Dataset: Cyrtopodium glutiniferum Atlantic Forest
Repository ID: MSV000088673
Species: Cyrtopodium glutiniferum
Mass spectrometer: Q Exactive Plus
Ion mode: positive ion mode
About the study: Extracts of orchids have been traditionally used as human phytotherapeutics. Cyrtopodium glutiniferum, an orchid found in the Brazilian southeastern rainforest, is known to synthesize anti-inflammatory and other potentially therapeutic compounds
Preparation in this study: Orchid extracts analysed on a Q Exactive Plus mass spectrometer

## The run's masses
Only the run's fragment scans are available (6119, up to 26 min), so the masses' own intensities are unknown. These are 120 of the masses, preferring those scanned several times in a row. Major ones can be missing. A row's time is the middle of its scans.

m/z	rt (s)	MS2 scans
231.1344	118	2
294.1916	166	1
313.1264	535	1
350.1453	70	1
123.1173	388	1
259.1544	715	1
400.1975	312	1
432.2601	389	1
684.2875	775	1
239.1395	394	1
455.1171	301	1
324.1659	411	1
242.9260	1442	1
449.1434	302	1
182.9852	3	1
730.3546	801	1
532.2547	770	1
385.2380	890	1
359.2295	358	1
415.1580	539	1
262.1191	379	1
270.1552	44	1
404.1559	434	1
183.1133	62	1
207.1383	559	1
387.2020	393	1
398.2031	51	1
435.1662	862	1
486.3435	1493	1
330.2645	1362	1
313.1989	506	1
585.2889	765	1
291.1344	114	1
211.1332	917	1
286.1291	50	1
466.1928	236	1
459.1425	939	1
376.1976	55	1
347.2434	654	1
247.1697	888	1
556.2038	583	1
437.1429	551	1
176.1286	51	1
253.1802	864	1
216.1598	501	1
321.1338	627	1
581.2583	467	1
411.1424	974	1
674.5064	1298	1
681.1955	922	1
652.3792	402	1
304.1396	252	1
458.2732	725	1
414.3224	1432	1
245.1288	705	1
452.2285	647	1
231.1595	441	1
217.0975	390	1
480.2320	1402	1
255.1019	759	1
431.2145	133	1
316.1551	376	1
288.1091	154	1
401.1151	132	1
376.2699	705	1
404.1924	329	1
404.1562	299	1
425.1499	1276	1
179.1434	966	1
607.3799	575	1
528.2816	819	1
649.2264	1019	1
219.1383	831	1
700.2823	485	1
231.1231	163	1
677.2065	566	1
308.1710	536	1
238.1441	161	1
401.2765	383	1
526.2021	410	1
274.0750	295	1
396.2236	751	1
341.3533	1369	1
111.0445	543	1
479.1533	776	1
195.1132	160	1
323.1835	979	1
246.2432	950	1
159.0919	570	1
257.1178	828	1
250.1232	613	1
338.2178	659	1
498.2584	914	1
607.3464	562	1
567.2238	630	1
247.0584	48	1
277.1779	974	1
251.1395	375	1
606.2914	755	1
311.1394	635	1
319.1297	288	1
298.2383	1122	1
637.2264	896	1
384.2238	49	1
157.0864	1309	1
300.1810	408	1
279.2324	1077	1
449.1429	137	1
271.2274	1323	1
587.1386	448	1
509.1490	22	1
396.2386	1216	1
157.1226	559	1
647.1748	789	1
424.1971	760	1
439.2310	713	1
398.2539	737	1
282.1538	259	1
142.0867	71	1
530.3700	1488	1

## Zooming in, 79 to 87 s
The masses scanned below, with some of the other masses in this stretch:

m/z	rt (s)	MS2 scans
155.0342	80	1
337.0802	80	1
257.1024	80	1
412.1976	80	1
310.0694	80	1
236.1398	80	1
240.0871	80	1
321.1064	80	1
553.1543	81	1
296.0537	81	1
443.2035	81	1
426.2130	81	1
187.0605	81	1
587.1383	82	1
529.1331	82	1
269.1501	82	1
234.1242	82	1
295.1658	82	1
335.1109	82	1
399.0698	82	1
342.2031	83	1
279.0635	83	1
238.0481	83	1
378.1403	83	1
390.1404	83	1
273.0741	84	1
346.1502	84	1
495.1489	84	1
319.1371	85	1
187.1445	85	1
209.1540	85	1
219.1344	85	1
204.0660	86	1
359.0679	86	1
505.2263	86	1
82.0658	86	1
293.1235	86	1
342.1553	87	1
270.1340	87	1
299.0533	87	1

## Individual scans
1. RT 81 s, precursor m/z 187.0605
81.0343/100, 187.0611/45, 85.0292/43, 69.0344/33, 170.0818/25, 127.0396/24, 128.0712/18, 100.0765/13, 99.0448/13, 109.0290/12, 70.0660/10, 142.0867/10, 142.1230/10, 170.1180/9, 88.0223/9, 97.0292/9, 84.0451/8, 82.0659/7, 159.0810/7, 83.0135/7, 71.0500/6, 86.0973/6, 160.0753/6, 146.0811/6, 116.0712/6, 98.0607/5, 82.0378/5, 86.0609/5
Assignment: Precursor loses C2H4O2 to 127.0396. Small ions: 127.0396 C6H7O3+, 109.0290 C6H5O2+, 99.0448 C5H7O2+, 97.0292 C5H5O2+, 85.0292 C4H5O2+, 84.0451 C4H6NO+, 83.0135 C4H3O2+, 82.0659 C5H8N+, 81.0343 C5H5O+, 71.0500 C4H7O+, 69.0344 C4H5O+. No confident formula. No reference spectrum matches.

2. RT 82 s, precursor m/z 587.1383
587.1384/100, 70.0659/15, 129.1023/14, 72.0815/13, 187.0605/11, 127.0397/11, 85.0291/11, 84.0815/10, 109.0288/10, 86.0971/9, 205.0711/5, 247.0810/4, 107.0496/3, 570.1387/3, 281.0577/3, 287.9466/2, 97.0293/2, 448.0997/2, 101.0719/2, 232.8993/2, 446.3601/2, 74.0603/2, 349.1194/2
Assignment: Small ions: 127.0397 C6H7O3+, 109.0288 C6H5O2+, 107.0496 C7H7O+, 101.0719 C4H9N2O+, 97.0293 C5H5O2+, 86.0971 C5H12N+, 85.0291 C4H5O2+, 84.0815 C5H10N+, 74.0603 C3H8NO+, 72.0815 C4H10N+, 70.0659 C4H8N+. No confident formula. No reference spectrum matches.

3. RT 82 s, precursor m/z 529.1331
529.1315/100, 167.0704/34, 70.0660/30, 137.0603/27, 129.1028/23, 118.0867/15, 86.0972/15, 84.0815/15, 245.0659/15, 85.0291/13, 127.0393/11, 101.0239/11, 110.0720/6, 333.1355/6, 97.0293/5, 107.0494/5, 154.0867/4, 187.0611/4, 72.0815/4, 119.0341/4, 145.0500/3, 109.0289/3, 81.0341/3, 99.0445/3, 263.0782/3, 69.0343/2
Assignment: Small ions: 154.0867 C8H12NO2+, 129.1028 C6H13N2O+, 127.0393 C6H7O3+, 118.0867 C5H12NO2+, 110.0720 C5H8N3+, 109.0289 C6H5O2+, 107.0494 C7H7O+, 101.0239 C4H5O3+, 99.0445 C5H7O2+, 97.0293 C5H5O2+, 86.0972 C5H12N+, 85.0291 C4H5O2+, 84.0815 C5H10N+, 81.0341 C5H5O+, 72.0815 C4H10N+, 70.0660 C4H8N+, 69.0343 C4H5O+. No confident formula. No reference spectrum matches.

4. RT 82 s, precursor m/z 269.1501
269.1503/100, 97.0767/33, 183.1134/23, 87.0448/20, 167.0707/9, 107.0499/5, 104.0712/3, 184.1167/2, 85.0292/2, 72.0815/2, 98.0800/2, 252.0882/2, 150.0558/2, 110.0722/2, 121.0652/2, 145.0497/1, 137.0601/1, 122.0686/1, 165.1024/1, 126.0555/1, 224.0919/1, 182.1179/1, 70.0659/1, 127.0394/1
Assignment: Tentative composition C13H21N2O4+.
Annotated peaks: m/z 269.1503 precursor | m/z 183.1134 C9H15N2O2+ (loss of C4H6O2) | m/z 167.0707 C9H11O3+ | m/z 150.0558 C8H8NO2+ | m/z 145.0497 C6H9O4+ | m/z 137.0601 C8H9O2+ | m/z 121.0652 C8H9O+ | m/z 107.0499 C7H7O+ | m/z 104.0712 C4H10NO2+ | m/z 97.0767 C5H9N2+ | m/z 87.0448 C4H7O2+ | m/z 85.0292 C4H5O2+ | m/z 72.0815 C4H10N+

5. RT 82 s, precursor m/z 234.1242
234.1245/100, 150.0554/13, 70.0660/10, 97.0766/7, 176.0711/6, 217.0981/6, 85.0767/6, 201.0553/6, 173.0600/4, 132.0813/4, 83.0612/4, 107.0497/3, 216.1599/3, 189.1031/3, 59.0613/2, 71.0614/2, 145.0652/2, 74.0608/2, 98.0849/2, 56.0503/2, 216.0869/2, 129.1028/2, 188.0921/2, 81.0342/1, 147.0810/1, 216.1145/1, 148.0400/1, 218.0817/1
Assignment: Tentative composition C12H16N3O2+.
Annotated peaks: m/z 234.1245 precursor | m/z 217.0981 C12H13N2O2+ (loss of NH3) | m/z 216.1145 C12H14N3O+ (loss of H2O) | m/z 189.1031 C11H13N2O+ (loss of CH3NO) | m/z 176.0711 C10H10NO2+ (loss of C2H6N2) | m/z 173.0600 C11H9O2+ (loss of CH7N3) | m/z 150.0554 C8H8NO2+ (loss of C4H8N2) | m/z 148.0400 C8H6NO2+ (loss of C4H10N2) | m/z 147.0810 C10H11O+ (loss of C2H5N3O) | m/z 145.0652 C10H9O+ (loss of C2H7N3O) | m/z 132.0813 C9H10N+ | m/z 129.1028 C6H13N2O+ | m/z 107.0497 C7H7O+ | m/z 97.0766 C5H9N2+ | m/z 85.0767 C4H9N2+ | m/z 83.0612 C4H7N2+ | m/z 81.0342 C5H5O+ | m/z 74.0608 C3H8NO+ | m/z 71.0614 C3H7N2+ | m/z 70.0660 C4H8N+ | m/z 59.0613 C2H7N2+ | m/z 56.0503 C3H6N+

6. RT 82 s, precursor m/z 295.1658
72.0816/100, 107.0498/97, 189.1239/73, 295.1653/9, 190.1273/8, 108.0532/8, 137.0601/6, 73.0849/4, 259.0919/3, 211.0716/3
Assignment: Likely formula C15H22N2O4 ([M+H]+, ion C15H23N2O4+).
Annotated peaks: m/z 295.1653 precursor | m/z 189.1239 C8H17N2O3+ | m/z 137.0601 C8H9O2+ | m/z 107.0498 C7H7O+ | m/z 72.0816 C4H10N+

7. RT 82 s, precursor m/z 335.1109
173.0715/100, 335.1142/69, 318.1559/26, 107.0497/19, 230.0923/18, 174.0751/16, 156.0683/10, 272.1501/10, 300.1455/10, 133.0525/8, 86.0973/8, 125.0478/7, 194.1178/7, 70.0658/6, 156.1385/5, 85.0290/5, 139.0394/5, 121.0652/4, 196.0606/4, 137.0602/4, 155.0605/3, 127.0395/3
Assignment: Small ions: 173.0715 C10H9N2O+, 107.0497 C7H7O+, 86.0973 C5H12N+, 70.0658 C4H8N+. No confident formula. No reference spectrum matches.

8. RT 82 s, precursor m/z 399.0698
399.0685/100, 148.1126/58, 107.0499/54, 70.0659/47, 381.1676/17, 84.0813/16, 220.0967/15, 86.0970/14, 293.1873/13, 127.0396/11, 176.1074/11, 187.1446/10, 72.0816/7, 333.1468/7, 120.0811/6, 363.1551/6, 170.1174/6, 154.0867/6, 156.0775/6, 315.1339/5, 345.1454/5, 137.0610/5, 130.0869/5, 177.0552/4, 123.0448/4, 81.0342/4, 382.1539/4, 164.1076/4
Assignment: Small ions: 164.1076 C10H14NO+, 156.0775 C6H10N3O2+, 154.0867 C8H12NO2+, 148.1126 C10H14N+, 137.0610 C8H9O2+, 130.0869 C6H12NO2+, 127.0396 C6H7O3+, 123.0448 C7H7O2+, 120.0811 C8H10N+, 107.0499 C7H7O+, 86.0970 C5H12N+, 84.0813 C5H10N+, 81.0342 C5H5O+, 72.0816 C4H10N+, 70.0659 C4H8N+. No confident formula. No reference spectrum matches.

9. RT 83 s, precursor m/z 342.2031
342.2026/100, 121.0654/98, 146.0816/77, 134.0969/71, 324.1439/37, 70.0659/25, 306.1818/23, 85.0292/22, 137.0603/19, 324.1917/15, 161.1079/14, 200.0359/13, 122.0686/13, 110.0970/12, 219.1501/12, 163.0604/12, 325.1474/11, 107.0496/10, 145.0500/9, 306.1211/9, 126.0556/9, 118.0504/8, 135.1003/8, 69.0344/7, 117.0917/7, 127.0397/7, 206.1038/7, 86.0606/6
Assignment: Formula C16H27N3O5 ([M+H]+), rings plus double bonds: 5. No structure assigned.
Annotated peaks: m/z 342.2026 precursor | m/z 219.1501 C13H19N2O+ | m/z 206.1038 C8H16NO5+ | m/z 163.0604 C6H11O5+ | m/z 161.1079 C10H13N2+ | m/z 146.0816 C6H12NO3+ | m/z 145.0500 C6H9O4+ | m/z 137.0603 C8H9O2+ | m/z 134.0969 C9H12N+ | m/z 127.0397 C6H7O3+ | m/z 126.0556 C6H8NO2+ | m/z 121.0654 C8H9O+ | m/z 118.0504 C4H8NO3+ | m/z 117.0917 C6H13O2+ | m/z 110.0970 C7H12N+ | m/z 107.0496 C7H7O+ | m/z 86.0606 C4H8NO+ | m/z 85.0292 C4H5O2+ | m/z 70.0659 C4H8N+ | m/z 69.0344 C4H5O+

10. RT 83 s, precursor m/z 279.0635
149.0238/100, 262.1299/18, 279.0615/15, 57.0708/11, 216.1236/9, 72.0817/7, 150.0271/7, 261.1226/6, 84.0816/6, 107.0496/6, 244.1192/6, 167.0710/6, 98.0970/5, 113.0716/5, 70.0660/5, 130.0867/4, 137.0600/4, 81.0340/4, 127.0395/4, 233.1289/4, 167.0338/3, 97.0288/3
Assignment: Tentative composition C15H12NaO4+. Another ion of the same compound would help confirm this.
Annotated peaks: m/z 279.0615 precursor | m/z 149.0238 C8H5O3+ | m/z 137.0600 C8H9O2+ | m/z 107.0496 C7H7O+ | m/z 81.0340 C5H5O+

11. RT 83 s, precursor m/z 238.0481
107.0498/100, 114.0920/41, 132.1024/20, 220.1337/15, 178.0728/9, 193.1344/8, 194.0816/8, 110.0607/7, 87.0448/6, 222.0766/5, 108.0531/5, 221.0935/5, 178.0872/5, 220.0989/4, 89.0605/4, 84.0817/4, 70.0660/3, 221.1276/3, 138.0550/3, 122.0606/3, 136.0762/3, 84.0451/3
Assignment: Tentative formulas, best first: C7H13NO6P+ 0.52; C8H13ClNO5+ 0.10. The first would be C7H12NO6P as [M+H]+. Under C7H13NO6P+: peaks explained: 114.0920 C6H12NO+, 110.0607 C6H8NO+, 107.0498 C7H7O+, 89.0605 C4H9O2+, 87.0448 C4H7O2+. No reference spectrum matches.

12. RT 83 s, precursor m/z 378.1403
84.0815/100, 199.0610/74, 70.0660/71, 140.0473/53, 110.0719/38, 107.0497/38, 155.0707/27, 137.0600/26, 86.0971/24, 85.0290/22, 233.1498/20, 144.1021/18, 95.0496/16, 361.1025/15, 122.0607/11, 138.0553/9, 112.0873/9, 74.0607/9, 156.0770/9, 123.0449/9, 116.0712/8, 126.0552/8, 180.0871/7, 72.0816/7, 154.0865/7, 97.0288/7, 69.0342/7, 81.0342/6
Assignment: Small ions: 155.0707 C8H11O3+, 138.0553 C7H8NO2+, 126.0552 C6H8NO2+, 123.0449 C7H7O2+, 122.0607 C7H8NO+, 116.0712 C5H10NO2+, 112.0873 C5H10N3+, 110.0719 C5H8N3+, 107.0497 C7H7O+, 97.0288 C5H5O2+, 95.0496 C6H7O+, 86.0971 C5H12N+, 85.0290 C4H5O2+, 84.0815 C5H10N+, 81.0342 C5H5O+, 74.0607 C3H8NO+, 72.0816 C4H10N+, 70.0660 C4H8N+, 69.0342 C4H5O+. No confident formula. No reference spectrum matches.

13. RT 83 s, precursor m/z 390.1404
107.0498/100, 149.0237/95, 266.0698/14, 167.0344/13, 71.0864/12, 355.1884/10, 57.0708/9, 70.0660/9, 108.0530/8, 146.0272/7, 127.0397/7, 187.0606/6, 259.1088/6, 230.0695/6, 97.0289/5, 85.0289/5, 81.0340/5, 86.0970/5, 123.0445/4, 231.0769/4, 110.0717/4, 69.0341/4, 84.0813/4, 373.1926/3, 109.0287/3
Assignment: Likely formula C16H20O10 ([M+NH4]+, ion C16H24NO10+).
Annotated peaks: m/z 187.0606 C8H11O5+ | m/z 167.0344 C8H7O4+ | m/z 149.0237 C8H5O3+ | m/z 127.0397 C6H7O3+ | m/z 123.0445 C7H7O2+ | m/z 107.0498 C7H7O+ | m/z 97.0289 C5H5O2+ | m/z 85.0289 C4H5O2+ | m/z 81.0340 C5H5O+ | m/z 71.0864 C5H11+ | m/z 57.0708 C4H9+
Possible structures for C16H20O10 [M+NH4]+ (probability): O=C(O)CC(=O)OCC1OC(Oc2ccccc2CO)C(O)C(O)C1O (in silico) 14% | not listed 86%

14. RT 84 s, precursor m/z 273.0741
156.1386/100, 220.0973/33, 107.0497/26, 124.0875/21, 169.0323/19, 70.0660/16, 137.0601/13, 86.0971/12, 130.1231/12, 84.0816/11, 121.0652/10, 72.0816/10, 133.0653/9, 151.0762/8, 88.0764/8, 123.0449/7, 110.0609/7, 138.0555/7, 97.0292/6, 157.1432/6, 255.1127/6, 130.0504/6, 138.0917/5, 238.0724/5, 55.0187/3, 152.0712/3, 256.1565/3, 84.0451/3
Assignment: Small ions: 151.0762 C9H11O2+, 138.0555 C7H8NO2+, 130.0504 C5H8NO3+, 124.0875 C6H10N3+, 123.0449 C7H7O2+, 121.0652 C8H9O+, 110.0609 C6H8NO+, 107.0497 C7H7O+, 97.0292 C5H5O2+, 88.0764 C4H10NO+, 86.0971 C5H12N+, 84.0816 C5H10N+, 72.0816 C4H10N+, 70.0660 C4H8N+. No confident formula. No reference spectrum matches.

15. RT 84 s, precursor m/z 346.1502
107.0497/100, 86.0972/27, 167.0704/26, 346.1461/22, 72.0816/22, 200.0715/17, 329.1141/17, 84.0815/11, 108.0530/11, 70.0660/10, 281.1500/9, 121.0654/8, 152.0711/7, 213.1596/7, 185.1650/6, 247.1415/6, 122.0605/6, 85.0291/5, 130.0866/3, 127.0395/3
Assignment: Composition C15H24NO8+; not identified further.
Annotated peaks: m/z 200.0715 C12H10NO2+ | m/z 167.0704 C9H11O3+ | m/z 152.0711 C8H10NO2+ | m/z 121.0654 C8H9O+ | m/z 107.0497 C7H7O+ | m/z 85.0291 C4H5O2+

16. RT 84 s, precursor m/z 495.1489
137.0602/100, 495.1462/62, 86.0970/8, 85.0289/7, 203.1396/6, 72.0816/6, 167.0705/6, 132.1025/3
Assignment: Small ions: 86.0970 C5H12N+, 85.0289 C4H5O2+, 72.0816 C4H10N+. No confident formula. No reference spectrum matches.

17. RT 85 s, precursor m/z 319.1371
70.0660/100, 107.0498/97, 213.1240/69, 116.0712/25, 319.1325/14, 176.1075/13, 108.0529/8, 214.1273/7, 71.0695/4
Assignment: Small ions: 116.0712 C5H10NO2+, 107.0498 C7H7O+, 70.0660 C4H8N+. No confident formula. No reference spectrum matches.

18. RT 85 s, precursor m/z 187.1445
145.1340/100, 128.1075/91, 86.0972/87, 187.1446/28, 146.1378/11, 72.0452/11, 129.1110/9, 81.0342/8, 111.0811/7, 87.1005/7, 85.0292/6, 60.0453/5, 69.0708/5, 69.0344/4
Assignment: Composition C9H19N2O2+; not identified further.
Annotated peaks: m/z 187.1446 precursor | m/z 145.1340 C7H17N2O+ (loss of C2H2O) | m/z 128.1075 C7H14NO+ (loss of C2H5NO) | m/z 111.0811 C7H11O+ (loss of C2H8N2O) | m/z 86.0972 C5H12N+ | m/z 85.0292 C4H5O2+ | m/z 81.0342 C5H5O+ | m/z 72.0452 C3H6NO+ | m/z 69.0708 C5H9+ | m/z 69.0344 C4H5O+ | m/z 60.0453 C2H6NO+

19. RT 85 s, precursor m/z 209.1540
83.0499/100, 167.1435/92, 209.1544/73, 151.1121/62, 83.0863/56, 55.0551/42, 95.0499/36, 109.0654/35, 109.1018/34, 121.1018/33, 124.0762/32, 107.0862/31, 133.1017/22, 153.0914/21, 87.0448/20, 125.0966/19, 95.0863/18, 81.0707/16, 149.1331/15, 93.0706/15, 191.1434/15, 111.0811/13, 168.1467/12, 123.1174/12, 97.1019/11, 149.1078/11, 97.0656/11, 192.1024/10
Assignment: Composition C13H21O2+; not identified further.
Annotated peaks: m/z 209.1544 precursor | m/z 191.1434 C13H19O+ (loss of H2O) | m/z 167.1435 C11H19O+ (loss of C2H2O) | m/z 153.0914 C9H13O2+ (loss of C4H8) | m/z 151.1121 C10H15O+ (loss of C3H6O) | m/z 149.1331 C11H17+ (loss of C2H4O2) | m/z 133.1017 C10H13+ (loss of C3H8O2) | m/z 125.0966 C8H13O+ (loss of C5H8O) | m/z 123.1174 C9H15+ (loss of C4H6O2) | m/z 121.1018 C9H13+ (loss of C4H8O2) | m/z 111.0811 C7H11O+ (loss of C6H10O) | m/z 109.1018 C8H13+ | m/z 109.0654 C7H9O+ | m/z 107.0862 C8H11+ | m/z 97.1019 C7H13+ | m/z 97.0656 C6H9O+ | m/z 95.0863 C7H11+ | m/z 95.0499 C6H7O+ | m/z 93.0706 C7H9+ | m/z 87.0448 C4H7O2+ | m/z 83.0863 C6H11+ | m/z 83.0499 C5H7O+ | m/z 81.0707 C6H9+ | m/z 55.0551 C4H7+

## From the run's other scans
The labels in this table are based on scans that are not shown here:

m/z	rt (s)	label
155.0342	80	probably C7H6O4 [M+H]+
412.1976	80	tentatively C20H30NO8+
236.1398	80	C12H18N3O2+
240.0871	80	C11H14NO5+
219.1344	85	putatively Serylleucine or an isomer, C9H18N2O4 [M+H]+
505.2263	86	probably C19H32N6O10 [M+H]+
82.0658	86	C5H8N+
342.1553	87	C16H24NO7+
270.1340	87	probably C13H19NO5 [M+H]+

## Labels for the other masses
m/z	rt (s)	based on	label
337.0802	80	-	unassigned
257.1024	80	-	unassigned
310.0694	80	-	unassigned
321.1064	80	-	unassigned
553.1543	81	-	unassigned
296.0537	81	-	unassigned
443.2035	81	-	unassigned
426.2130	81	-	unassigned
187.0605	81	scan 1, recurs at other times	unassigned (perhaps background, or a peak's tail)
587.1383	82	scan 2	unassigned
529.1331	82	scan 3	unassigned
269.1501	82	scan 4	tentatively C13H21N2O4+
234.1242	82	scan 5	tentatively C12H16N3O2+
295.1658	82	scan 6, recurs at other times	probably C15H22N2O4 [M+H]+ (perhaps background, or a peak's tail)
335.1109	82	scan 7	unassigned
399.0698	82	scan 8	unassigned
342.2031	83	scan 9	probably C16H27N3O5 [M+H]+
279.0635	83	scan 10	tentatively C15H12NaO4+
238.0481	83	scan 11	unassigned
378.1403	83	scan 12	unassigned
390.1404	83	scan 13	probably C16H20O10 [M+NH4]+
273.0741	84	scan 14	unassigned
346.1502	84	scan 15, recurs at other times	C15H24NO8+ (perhaps background, or a peak's tail)
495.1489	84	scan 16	unassigned
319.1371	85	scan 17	unassigned
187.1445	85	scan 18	C9H19N2O2+
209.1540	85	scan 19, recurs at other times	C13H21O2+ (perhaps background, or a peak's tail)
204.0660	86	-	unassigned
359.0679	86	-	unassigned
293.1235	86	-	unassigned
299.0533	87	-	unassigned